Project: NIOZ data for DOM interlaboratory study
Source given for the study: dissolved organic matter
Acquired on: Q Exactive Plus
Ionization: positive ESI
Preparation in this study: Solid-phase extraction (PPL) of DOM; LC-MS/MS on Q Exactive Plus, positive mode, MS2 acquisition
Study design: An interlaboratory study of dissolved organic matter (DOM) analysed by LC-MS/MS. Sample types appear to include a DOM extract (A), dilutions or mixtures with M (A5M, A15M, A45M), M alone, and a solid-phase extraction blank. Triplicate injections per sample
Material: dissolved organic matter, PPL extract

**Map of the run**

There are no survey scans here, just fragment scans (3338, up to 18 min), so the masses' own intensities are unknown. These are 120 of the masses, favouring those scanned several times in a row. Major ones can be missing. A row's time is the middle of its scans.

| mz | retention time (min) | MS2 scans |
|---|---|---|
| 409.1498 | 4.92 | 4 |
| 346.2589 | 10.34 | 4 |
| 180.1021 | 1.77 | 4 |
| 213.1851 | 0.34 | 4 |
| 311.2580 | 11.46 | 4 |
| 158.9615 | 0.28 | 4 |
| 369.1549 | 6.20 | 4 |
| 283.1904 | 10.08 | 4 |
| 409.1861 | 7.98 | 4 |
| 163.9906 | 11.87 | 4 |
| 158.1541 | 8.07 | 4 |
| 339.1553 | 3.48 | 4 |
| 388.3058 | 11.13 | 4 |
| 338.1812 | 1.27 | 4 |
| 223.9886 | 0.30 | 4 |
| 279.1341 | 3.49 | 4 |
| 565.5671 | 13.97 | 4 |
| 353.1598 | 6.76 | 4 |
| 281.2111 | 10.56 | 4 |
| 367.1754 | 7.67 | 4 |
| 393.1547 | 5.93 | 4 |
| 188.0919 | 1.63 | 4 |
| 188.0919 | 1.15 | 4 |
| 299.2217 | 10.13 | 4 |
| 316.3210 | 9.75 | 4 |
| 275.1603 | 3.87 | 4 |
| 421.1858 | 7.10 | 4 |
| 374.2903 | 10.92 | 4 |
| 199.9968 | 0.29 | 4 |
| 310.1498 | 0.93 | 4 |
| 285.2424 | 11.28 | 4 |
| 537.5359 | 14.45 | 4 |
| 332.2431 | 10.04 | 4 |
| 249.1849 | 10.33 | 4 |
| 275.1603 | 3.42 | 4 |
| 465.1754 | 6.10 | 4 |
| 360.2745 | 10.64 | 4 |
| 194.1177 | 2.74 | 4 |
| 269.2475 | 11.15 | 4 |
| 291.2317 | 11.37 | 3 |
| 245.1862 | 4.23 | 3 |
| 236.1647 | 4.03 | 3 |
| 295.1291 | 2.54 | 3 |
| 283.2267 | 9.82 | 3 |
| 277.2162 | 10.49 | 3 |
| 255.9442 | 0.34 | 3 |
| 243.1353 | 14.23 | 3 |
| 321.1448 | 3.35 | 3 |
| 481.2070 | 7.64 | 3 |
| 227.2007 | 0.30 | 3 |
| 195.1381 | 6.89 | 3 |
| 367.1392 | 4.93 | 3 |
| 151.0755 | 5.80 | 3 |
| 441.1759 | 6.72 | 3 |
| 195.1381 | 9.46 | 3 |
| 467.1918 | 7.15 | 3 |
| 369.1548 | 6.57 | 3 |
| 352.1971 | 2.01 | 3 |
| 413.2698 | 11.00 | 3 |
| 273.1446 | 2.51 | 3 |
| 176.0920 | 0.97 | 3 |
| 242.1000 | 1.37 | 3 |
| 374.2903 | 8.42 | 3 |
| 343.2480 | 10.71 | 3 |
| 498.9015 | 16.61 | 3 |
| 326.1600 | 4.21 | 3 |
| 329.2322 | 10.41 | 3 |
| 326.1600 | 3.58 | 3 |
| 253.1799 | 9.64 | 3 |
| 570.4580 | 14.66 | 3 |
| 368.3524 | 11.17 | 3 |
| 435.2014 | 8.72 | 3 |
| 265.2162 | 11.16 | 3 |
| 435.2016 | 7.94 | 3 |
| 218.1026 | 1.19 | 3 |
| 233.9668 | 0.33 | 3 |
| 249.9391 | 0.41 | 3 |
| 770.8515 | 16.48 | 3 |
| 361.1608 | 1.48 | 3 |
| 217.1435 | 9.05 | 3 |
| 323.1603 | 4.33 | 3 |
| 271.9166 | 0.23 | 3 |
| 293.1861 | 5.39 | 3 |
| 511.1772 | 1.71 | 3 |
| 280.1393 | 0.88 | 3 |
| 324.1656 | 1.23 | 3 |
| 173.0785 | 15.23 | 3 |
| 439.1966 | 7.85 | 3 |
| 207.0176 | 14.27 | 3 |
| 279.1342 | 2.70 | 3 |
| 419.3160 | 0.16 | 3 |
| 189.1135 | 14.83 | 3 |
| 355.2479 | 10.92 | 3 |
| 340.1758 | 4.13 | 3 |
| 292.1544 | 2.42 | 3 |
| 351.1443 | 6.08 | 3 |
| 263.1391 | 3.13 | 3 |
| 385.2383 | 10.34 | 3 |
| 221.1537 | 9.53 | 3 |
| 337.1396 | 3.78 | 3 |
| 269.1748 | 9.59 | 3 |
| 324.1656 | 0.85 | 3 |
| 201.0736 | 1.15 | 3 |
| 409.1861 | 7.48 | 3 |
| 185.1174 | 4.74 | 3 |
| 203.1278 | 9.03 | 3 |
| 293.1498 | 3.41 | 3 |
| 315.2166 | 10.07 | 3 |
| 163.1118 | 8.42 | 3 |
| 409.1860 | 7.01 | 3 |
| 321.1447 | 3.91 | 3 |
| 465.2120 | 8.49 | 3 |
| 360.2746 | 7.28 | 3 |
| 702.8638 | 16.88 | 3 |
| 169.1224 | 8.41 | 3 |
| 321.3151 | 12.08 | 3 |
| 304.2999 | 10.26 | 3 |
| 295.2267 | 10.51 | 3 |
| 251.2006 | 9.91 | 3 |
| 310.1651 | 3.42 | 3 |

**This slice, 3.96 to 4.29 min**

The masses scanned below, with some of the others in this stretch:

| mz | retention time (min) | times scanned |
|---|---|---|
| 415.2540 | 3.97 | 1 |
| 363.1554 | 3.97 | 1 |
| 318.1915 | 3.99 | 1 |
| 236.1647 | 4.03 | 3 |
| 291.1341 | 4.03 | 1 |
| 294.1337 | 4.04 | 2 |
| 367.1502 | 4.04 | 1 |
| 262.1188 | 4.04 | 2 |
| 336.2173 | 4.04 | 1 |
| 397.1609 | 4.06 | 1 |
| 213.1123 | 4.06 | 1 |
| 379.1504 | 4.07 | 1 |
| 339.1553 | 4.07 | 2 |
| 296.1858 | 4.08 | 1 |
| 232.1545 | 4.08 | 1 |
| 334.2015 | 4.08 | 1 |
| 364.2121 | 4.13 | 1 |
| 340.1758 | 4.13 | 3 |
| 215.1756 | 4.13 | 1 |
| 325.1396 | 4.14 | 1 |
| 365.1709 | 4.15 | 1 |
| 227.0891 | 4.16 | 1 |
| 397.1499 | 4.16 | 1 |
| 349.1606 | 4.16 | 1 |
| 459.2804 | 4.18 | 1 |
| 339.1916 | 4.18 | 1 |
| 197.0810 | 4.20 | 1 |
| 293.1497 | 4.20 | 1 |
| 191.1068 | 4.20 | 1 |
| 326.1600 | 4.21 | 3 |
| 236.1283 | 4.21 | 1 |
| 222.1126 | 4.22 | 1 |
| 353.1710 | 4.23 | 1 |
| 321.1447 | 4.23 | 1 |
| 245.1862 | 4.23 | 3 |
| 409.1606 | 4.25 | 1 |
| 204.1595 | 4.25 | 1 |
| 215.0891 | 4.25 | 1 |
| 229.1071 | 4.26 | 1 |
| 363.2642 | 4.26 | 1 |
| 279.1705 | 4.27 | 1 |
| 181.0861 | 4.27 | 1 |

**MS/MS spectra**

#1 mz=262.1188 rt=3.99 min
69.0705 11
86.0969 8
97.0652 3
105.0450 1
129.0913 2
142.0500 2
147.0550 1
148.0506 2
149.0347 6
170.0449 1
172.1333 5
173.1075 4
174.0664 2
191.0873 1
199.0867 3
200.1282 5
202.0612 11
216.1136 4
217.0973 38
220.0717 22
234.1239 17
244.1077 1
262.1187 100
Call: Imazapyr, C13H15N3O3, [M+H]+, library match (level 2). SMILES CC(C)C1(C)N=C(c2ncccc2C(=O)O)NC1=O.
Peaks: 262.1187: C13H16N3O3+ precursor | 234.1239: C12H16N3O2+ loss of CO | 220.0717: C10H10N3O3+ loss of C3H6 | 217.0973: C12H13N2O2+ loss of CH3NO | 216.1136: C12H14N3O+ loss of CH2O2 | 202.0612: C10H8N3O2+ loss of C3H8O | 199.0867: C12H11N2O+ loss of CH5NO2 | 174.0664: C9H8N3O+ loss of C4H8O2 | 173.1075: C11H13N2+ loss of C2H3NO3 | 149.0347: C7H5N2O2+ loss of C6H11NO | 148.0506: C7H6N3O+ loss of C6H10O2 | 147.0550: C8H7N2O+ loss of C5H9NO2 | 105.0450: C6H5N2+ loss of C7H11NO3 | 97.0652: C6H9O+ loss of C7H7N3O2 | 86.0969: C5H12N+ loss of C8H4N2O3 | 69.0705: C5H9+ loss of C8H7N3O3

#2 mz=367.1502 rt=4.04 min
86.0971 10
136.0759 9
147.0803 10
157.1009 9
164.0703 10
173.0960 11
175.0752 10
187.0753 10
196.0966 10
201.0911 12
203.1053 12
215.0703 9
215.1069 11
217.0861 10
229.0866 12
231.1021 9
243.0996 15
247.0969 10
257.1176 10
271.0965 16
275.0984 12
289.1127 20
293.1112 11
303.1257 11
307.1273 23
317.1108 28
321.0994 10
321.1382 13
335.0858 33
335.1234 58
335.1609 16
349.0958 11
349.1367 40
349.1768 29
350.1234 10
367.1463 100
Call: Mass differences fit NH3 to 350.1234, C8H13NO5 to 164.0703. Fragments with one fitting formula: 136.0759 C8H10NO+, 86.0971 C5H12N+. Commonly read as 136.0759 (tyrosine immonium), 86.0971 (leucine or isoleucine immonium), though other structures fit. No confident formula. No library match.

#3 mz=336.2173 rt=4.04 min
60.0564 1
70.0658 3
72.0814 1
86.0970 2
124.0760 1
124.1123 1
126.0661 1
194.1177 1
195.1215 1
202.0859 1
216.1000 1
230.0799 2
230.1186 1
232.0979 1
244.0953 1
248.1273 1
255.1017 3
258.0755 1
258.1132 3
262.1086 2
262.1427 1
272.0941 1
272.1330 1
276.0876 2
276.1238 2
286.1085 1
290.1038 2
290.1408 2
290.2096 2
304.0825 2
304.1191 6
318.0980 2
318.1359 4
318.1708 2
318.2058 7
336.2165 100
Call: Ion formula probably C19H30NO4+.

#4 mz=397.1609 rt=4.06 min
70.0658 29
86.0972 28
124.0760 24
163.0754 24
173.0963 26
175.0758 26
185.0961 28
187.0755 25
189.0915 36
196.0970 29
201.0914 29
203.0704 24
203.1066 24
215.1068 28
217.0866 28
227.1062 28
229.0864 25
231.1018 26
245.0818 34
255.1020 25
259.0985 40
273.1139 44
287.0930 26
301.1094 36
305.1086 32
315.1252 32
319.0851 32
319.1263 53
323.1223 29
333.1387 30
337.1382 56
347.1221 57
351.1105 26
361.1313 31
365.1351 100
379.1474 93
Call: Mass differences fit CH4O to 365.1351. Fragments with one fitting formula: 173.0963 C12H13O+, 124.0760 C7H10NO+, 86.0972 C5H12N+, 70.0658 C4H8N+. Commonly read as 86.0972 (leucine or isoleucine immonium), 70.0658 (proline immonium), though other structures fit. No confident formula. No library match.

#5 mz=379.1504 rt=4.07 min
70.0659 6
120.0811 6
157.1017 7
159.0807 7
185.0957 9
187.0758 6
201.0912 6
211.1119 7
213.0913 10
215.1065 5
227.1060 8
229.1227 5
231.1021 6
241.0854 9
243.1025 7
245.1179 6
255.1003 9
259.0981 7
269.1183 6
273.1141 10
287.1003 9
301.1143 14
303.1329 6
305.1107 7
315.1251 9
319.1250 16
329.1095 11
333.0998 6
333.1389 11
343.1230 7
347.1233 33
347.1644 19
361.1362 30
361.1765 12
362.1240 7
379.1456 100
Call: Mass differences fit NH3 to 362.1240. Fragments with one fitting formula: 157.1017 C12H13+, 120.0811 C8H10N+. Commonly read as 120.0811 (phenylalanine immonium), though other structures fit. No confident formula. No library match.

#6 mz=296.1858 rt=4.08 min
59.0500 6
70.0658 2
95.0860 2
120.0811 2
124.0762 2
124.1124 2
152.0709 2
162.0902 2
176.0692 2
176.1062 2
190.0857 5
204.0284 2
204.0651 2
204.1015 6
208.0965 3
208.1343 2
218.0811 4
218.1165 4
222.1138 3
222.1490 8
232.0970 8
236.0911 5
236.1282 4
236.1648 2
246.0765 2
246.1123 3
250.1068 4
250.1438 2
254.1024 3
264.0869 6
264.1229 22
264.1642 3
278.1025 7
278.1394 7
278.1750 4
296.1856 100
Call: Ion formula probably C16H26NO4+. This spectrum alone may not be enough to confirm it.

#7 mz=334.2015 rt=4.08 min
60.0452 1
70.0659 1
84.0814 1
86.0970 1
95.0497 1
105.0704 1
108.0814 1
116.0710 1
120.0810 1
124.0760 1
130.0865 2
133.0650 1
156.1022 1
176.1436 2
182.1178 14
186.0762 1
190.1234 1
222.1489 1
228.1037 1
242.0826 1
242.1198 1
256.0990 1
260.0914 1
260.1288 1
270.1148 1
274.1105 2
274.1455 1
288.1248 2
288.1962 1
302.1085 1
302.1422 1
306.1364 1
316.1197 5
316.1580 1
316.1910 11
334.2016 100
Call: Ion C19H28NO4+, likely [M+H]+ of C19H27NO4; structure open. (p = 0.84).
Peaks: 334.2016: C19H28NO4+ precursor | 316.1910: C19H26NO3+ loss of H2O | 288.1962: C18H26NO2+ loss of CH2O2 | 274.1455: C16H20NO3+ loss of C3H8O | 260.1288: C15H18NO3+ loss of C4H10O | 222.1489: C13H20NO2+ loss of C6H8O2 | 190.1234: C12H16NO+ loss of C7H12O3 | 186.0762: C8H12NO4+ loss of C11H16 | 182.1178: C10H16NO2+ loss of C9H12O2 | 176.1436: C12H18N+ loss of C7H10O4 | 156.1022: C8H14NO2+ loss of C11H14O2 | 133.0650: C9H9O+ | 130.0865: C6H12NO2+ | 124.0760: C7H10NO+ | 120.0810: C8H10N+ | 116.0710: C5H10NO2+ | 108.0814: C7H10N+ | 105.0704: C8H9+ | 95.0497: C6H7O+ | 86.0970: C5H12N+ | 84.0814: C5H10N+ | 70.0659: C4H8N+ | 60.0452: C2H6NO+
Candidates for C19H27NO4 [M+H]+, with the chance of each: Drotebanol, COc1ccc2c(c1OC)C13CCN(C)C(C2)C1(O)CCC(O)C3, p=23% | C=C1CC(O)C2C(OC(=O)C2N2CCCCC2)C2C(C)C(=O)CC12, p=5% | none of these, p=72%

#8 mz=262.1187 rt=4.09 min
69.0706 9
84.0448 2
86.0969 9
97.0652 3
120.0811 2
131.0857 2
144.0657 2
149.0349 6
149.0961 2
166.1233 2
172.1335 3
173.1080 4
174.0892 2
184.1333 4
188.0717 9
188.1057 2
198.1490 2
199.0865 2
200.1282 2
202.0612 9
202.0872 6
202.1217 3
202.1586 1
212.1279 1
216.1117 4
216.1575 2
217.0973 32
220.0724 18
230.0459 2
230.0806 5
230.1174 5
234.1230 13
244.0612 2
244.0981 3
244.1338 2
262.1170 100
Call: Mass differences fit C3H6 to 220.0724, CH3NO to 217.0973. Fragments with one fitting formula: 173.1080 C11H13N2+, 172.1335 C9H18NO2+, 166.1233 C10H16NO+, 149.0961 C10H13O+, 131.0857 C10H11+, 120.0811 C8H10N+, 97.0652 C6H9O+, 86.0969 C5H12N+, 84.0448 C4H6NO+, 69.0706 C5H9+. Commonly read as 86.0969 (leucine or isoleucine immonium), though other structures fit. No confident formula. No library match.

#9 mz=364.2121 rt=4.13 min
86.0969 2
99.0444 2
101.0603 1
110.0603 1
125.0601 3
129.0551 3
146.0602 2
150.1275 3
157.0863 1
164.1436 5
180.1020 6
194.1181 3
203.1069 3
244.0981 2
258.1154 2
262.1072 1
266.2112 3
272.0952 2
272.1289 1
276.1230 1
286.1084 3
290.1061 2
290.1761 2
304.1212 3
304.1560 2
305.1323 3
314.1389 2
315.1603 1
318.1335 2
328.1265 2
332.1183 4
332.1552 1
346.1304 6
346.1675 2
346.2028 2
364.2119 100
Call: Ion formula probably C20H30NO5+. (p = 0.65).
Peaks: 364.2119: C20H30NO5+ precursor | 346.2028: C20H28NO4+ loss of H2O | 315.1603: C19H23O4+ | 304.1560: C17H22NO4+ loss of C3H8O | 290.1761: C17H24NO3+ loss of C3H6O2 | 276.1230: C15H18NO4+ loss of C5H12O | 203.1069: C13H15O2+ loss of C7H15NO3 | 194.1181: C11H16NO2+ loss of C9H14O3 | 180.1020: C10H14NO2+ loss of C10H16O3 | 164.1436: C11H18N+ | 157.0863: C8H13O3+ | 150.1275: C10H16N+ | 146.0602: C9H8NO+ | 129.0551: C6H9O3+ | 125.0601: C7H9O2+ | 110.0603: C6H8NO+ | 101.0603: C5H9O2+ | 99.0444: C5H7O2+ | 86.0969: C5H12N+

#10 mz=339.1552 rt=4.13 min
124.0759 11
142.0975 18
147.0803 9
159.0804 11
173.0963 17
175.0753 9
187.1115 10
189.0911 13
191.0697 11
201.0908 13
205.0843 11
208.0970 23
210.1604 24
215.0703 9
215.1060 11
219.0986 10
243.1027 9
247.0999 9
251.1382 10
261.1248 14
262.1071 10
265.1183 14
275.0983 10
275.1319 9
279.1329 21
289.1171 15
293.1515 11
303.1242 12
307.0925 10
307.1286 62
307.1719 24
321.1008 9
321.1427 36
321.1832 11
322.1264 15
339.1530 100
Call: Mass differences fit CH2O2 to 293.1515. Fragments with one fitting formula: 142.0975 C6H12N3O+, 124.0759 C7H10NO+. No confident formula. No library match.

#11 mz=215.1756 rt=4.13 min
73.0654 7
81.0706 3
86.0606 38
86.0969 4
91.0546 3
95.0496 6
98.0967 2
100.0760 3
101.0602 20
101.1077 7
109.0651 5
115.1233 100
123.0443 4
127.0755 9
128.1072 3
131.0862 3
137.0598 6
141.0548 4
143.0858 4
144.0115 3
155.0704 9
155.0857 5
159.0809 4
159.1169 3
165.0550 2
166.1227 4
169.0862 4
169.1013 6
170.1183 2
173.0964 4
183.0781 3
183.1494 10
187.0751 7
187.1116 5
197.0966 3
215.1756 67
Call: Ion C11H23N2O2+, likely [M+H]+ of C11H22N2O2; structure open. (p = 0.83).
Peaks: 215.1756: C11H23N2O2+ precursor | 183.1494: C10H19N2O+ loss of CH4O | 127.0755: C7H11O2+ loss of C4H12N2 | 115.1233: C6H15N2+ loss of C5H8O2 | 109.0651: C7H9O+ | 101.1077: C5H13N2+ loss of C6H10O2 | 101.0602: C5H9O2+ loss of C6H14N2 | 95.0496: C6H7O+ | 86.0606: C4H8NO+ loss of C7H15NO | 73.0654: C4H9O+ loss of C7H14N2O

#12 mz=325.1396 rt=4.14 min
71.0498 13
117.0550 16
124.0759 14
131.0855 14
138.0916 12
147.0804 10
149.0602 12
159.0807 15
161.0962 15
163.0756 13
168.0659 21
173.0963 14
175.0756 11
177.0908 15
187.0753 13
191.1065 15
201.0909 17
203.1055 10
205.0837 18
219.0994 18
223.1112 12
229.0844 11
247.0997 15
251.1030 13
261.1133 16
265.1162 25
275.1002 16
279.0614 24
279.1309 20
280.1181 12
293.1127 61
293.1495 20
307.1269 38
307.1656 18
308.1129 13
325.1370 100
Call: Mass differences fit NH3 to 308.1129, CH3NO to 280.1181. Fragments with one fitting formula: 173.0963 C12H13O+, 168.0659 C8H10NO3+, 161.0962 C11H13O+, 147.0804 C10H11O+, 138.0916 C8H12NO+, 131.0855 C10H11+, 124.0759 C7H10NO+, 117.0550 C5H9O3+, 71.0498 C4H7O+. No confident formula. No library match.

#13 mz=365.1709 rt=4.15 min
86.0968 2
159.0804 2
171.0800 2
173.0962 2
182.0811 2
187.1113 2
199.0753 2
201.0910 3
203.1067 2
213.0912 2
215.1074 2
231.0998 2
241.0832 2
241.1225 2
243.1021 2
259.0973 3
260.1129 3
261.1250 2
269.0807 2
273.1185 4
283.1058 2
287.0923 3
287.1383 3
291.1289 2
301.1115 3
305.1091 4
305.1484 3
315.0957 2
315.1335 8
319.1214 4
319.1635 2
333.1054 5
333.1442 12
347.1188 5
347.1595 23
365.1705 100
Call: Ion formula C18H25N2O6+; adduct and structure open. This scan alone may not settle the call.

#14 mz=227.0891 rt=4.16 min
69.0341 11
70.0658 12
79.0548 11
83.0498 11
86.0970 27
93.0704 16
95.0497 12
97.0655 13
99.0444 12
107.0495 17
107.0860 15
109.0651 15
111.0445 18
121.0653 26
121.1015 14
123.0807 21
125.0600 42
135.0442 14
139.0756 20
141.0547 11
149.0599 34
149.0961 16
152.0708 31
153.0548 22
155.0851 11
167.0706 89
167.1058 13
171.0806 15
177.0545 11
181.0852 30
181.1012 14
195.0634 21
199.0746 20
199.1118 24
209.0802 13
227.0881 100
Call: Mass differences fit H2O to 209.0802, CH4O to 195.0634, CH2O2 to 181.0852. Fragments with one fitting formula: 153.0548 C8H9O3+, 152.0708 C8H10NO2+, 99.0444 C5H7O2+, 97.0655 C6H9O+, 83.0498 C5H7O+, 70.0658 C4H8N+, 69.0341 C4H5O+. No confident formula. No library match.

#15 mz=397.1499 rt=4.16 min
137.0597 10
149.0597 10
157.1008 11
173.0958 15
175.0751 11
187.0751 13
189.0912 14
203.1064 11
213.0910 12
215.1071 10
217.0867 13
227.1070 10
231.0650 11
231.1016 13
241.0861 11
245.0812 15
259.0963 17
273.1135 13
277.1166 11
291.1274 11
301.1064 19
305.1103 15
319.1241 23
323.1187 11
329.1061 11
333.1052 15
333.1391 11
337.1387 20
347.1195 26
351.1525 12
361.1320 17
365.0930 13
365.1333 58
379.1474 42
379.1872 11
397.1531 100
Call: Mass differences fit C6H12O6 to 217.0867. No confident formula. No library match.

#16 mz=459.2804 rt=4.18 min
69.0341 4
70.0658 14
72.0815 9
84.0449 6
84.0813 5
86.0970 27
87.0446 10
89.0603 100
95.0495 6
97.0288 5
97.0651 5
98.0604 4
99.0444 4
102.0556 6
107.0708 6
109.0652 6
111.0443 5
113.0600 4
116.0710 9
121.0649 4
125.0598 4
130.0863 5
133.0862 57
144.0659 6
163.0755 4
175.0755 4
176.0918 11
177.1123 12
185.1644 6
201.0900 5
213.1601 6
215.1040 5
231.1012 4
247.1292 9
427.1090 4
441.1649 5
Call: Fragments with one fitting formula: 144.0659 C6H10NO3+, 133.0862 C6H13O3+, 116.0710 C5H10NO2+, 111.0443 C6H7O2+, 109.0652 C7H9O+, 107.0708 C4H11O3+, 102.0556 C4H8NO2+, 95.0495 C6H7O+, 89.0603 C4H9O2+, 87.0446 C4H7O2+, 86.0970 C5H12N+, 84.0449 C4H6NO+, 72.0815 C4H10N+, 70.0658 C4H8N+. Commonly read as 133.0862 (polyethylene glycol unit), 89.0603 (polyethylene glycol unit), 86.0970 (leucine or isoleucine immonium), though other structures fit. No confident formula. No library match.

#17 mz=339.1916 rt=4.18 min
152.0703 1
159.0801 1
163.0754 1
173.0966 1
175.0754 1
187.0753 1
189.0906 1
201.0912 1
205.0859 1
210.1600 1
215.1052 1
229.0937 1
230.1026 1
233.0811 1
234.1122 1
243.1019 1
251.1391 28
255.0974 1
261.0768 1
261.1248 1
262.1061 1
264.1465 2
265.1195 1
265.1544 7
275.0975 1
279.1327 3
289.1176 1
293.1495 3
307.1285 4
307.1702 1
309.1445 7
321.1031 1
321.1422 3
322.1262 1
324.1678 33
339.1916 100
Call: Ion formula probably C17H27N2O5+. This scan alone may not settle the call.

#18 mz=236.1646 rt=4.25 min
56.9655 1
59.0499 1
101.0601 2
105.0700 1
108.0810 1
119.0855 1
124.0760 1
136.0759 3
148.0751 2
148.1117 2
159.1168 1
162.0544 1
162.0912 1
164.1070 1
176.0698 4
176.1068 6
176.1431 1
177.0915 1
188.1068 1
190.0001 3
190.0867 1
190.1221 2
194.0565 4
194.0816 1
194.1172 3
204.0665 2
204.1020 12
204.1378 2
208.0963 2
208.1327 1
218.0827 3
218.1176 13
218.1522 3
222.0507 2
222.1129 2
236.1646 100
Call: Ion C14H22NO2+, likely [M+H]+ of C14H21NO2; structure open.

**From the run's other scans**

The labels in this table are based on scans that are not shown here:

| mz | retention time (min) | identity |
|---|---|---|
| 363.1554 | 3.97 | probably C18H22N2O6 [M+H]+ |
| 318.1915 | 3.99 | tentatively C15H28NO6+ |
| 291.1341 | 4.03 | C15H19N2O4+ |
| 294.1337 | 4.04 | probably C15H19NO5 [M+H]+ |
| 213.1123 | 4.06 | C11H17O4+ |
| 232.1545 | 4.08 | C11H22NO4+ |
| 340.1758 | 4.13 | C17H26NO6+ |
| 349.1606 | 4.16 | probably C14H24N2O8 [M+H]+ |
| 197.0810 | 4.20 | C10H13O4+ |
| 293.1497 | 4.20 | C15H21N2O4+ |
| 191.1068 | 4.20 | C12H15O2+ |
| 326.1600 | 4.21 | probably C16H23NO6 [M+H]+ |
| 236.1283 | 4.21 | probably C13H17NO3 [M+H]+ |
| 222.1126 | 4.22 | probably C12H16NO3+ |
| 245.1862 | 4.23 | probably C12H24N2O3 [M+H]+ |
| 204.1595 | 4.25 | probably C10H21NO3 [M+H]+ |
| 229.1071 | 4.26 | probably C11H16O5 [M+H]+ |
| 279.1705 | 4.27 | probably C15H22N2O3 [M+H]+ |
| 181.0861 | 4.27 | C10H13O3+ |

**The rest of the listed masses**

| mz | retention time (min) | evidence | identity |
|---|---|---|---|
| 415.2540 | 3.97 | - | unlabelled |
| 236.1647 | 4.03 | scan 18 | probably C14H21NO2 [M+H]+ |
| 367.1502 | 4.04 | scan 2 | unlabelled |
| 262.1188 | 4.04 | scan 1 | putatively Imazapyr, C13H15N3O3 [M+H]+ |
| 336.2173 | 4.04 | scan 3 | tentatively C19H30NO4+ |
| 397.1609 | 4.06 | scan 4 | unlabelled |
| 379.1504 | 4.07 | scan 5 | unlabelled |
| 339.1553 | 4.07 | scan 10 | unlabelled |
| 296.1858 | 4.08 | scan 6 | tentatively C16H26NO4+ |
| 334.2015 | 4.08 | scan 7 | probably C19H27NO4 [M+H]+ |
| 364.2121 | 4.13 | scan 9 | tentatively C20H30NO5+ |
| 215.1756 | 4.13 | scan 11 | probably C11H22N2O2 [M+H]+ |
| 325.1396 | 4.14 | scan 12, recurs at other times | unlabelled (perhaps background, or a peak's tail) |
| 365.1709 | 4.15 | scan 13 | probably C18H25N2O6+ |
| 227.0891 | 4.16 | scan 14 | unlabelled |
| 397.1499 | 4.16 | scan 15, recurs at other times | unlabelled (perhaps background, or a peak's tail) |
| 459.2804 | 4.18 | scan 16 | unlabelled |
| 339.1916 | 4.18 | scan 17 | tentatively C17H27N2O5+ |
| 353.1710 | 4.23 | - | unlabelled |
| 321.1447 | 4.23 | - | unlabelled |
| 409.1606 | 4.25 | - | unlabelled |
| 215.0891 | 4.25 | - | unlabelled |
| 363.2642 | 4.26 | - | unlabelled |